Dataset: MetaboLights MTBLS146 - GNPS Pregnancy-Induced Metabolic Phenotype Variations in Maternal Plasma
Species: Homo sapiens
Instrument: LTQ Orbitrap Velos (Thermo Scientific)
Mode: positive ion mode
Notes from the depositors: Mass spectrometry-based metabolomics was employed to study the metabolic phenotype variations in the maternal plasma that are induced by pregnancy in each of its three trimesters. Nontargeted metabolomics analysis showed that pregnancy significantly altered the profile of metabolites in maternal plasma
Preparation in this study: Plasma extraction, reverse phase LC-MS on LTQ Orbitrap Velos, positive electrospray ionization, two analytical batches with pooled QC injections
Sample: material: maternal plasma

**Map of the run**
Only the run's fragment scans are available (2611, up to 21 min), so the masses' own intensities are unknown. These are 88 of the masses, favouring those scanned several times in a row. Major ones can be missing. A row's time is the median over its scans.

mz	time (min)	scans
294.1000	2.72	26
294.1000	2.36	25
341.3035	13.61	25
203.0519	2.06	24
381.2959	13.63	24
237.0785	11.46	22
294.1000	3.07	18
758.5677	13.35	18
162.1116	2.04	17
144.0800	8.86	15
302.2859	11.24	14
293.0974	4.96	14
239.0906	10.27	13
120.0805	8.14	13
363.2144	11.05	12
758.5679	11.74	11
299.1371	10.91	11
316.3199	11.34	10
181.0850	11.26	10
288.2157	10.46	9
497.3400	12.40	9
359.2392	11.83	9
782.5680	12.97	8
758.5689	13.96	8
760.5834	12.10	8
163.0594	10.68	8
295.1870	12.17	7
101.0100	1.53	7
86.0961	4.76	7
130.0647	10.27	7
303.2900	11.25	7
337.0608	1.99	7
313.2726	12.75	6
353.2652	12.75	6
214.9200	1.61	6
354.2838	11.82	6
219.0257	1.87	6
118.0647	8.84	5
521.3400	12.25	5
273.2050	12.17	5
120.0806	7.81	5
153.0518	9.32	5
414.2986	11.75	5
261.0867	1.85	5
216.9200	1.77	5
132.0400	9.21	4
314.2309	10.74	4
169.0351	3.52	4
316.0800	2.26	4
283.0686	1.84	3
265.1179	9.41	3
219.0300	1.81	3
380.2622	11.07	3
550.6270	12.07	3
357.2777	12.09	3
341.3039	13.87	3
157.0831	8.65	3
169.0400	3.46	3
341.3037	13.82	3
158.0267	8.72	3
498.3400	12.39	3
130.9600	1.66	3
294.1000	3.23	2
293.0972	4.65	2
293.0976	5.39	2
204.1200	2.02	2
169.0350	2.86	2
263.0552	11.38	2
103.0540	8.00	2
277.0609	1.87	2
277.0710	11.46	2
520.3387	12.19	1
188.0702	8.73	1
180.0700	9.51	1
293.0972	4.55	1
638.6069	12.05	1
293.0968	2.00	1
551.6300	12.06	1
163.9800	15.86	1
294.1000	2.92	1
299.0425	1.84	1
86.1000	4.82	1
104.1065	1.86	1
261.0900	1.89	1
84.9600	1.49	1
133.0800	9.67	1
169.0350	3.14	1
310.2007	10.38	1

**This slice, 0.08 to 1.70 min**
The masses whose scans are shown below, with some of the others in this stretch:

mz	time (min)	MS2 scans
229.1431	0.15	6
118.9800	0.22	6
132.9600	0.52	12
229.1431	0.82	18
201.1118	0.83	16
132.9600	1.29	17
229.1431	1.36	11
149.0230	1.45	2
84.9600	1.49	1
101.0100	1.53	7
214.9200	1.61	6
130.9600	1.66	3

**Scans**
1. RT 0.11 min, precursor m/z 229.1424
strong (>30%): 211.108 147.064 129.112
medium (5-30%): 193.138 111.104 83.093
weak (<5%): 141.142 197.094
Composition C12H21O4+; not identified further. This scan alone may not settle the call. Much of the strong signal is not assigned to this ion.

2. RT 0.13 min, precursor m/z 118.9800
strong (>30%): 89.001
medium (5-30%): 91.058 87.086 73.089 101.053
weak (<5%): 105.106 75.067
Reads as inorganic or metal-containing ion. This scan alone may not settle the call. (p = 0.78)

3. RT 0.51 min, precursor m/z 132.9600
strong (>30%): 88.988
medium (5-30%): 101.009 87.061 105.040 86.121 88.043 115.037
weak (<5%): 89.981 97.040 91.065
Reads as inorganic or metal-containing ion. This scan alone may not settle the call. (p = 0.78)

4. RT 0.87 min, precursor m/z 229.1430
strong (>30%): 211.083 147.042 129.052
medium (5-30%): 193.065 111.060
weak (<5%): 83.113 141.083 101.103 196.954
Ion formula probably C12H21O4+. This scan alone may not settle the call. Much of the strong signal is not assigned to this ion.

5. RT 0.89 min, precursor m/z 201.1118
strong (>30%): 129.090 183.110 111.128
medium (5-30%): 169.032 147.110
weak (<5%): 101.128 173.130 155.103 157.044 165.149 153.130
Ion formula probably C10H17O4+. This scan alone may not settle the call. Much of the strong signal is not assigned to this ion.

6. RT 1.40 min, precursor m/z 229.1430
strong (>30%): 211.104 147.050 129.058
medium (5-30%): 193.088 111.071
Ion formula probably C12H21O4+. This scan alone may not settle the call. Much of the strong signal is not assigned to this ion.

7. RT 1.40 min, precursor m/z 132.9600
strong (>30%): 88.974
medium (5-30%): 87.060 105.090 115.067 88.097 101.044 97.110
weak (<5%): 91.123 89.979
Reads as inorganic or metal-containing ion. This scan alone may not settle the call. (p = 0.78)

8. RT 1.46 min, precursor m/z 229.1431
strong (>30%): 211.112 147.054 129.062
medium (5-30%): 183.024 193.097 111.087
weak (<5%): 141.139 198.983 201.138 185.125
Ion formula probably C12H21O4+. This scan alone may not settle the call. Much of the strong signal is not assigned to this ion.

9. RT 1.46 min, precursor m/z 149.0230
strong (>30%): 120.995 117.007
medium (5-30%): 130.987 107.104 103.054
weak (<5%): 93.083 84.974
Ion formula probably C8H5O3+. This scan alone may not settle the call. Much of the strong signal is not assigned to this ion.

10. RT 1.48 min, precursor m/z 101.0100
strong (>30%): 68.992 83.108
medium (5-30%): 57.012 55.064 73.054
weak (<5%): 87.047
Reads as inorganic or metal-containing ion. This scan alone may not settle the call. (p = 0.78)

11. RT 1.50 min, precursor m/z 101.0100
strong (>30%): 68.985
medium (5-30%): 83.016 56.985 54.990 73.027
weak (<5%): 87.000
Reads as inorganic or metal-containing ion. This scan alone may not settle the call. (p = 0.71)

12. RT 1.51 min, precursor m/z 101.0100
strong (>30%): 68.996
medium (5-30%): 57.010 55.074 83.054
Reads as inorganic or metal-containing ion. This scan alone may not settle the call. (p = 0.78)

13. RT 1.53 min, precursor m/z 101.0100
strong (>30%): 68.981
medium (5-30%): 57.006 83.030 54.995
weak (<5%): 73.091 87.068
Reads as inorganic or metal-containing ion. This scan alone may not settle the call. (p = 0.78)

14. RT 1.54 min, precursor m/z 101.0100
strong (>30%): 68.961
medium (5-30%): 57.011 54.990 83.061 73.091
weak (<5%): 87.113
Reads as inorganic or metal-containing ion. This scan alone may not settle the call. (p = 0.78)

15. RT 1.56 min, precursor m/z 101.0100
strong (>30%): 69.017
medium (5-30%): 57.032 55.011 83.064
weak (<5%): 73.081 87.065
Reads as inorganic or metal-containing ion. This scan alone may not settle the call. (p = 0.78)

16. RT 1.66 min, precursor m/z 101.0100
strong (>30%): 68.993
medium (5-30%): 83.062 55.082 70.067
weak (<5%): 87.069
Reads as inorganic or metal-containing ion. This scan alone may not settle the call. (p = 0.78)

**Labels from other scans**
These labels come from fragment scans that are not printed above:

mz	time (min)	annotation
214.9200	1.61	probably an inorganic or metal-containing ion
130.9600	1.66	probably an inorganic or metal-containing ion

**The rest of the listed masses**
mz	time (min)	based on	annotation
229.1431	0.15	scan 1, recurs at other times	probably C12H21O4+ (the spectrum may be mixed) (perhaps background, or a peak's tail)
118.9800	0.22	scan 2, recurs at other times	probably an inorganic or metal-containing ion (perhaps background, or a peak's tail)
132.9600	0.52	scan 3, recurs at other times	probably an inorganic or metal-containing ion (perhaps background, or a peak's tail)
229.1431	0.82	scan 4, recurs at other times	tentatively C12H21O4+ (the spectrum may be mixed) (perhaps background, or a peak's tail)
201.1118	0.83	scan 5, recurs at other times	tentatively C10H17O4+ (the spectrum may be mixed) (perhaps background, or a peak's tail)
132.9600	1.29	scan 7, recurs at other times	probably an inorganic or metal-containing ion (perhaps background, or a peak's tail)
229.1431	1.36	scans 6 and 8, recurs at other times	tentatively C12H21O4+ (the spectrum may be mixed) (perhaps background, or a peak's tail)
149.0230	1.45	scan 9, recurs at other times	tentatively C8H5O3+ (the spectrum may be mixed) (perhaps background, or a peak's tail)
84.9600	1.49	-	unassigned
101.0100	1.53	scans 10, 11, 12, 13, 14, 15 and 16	probably an inorganic or metal-containing ion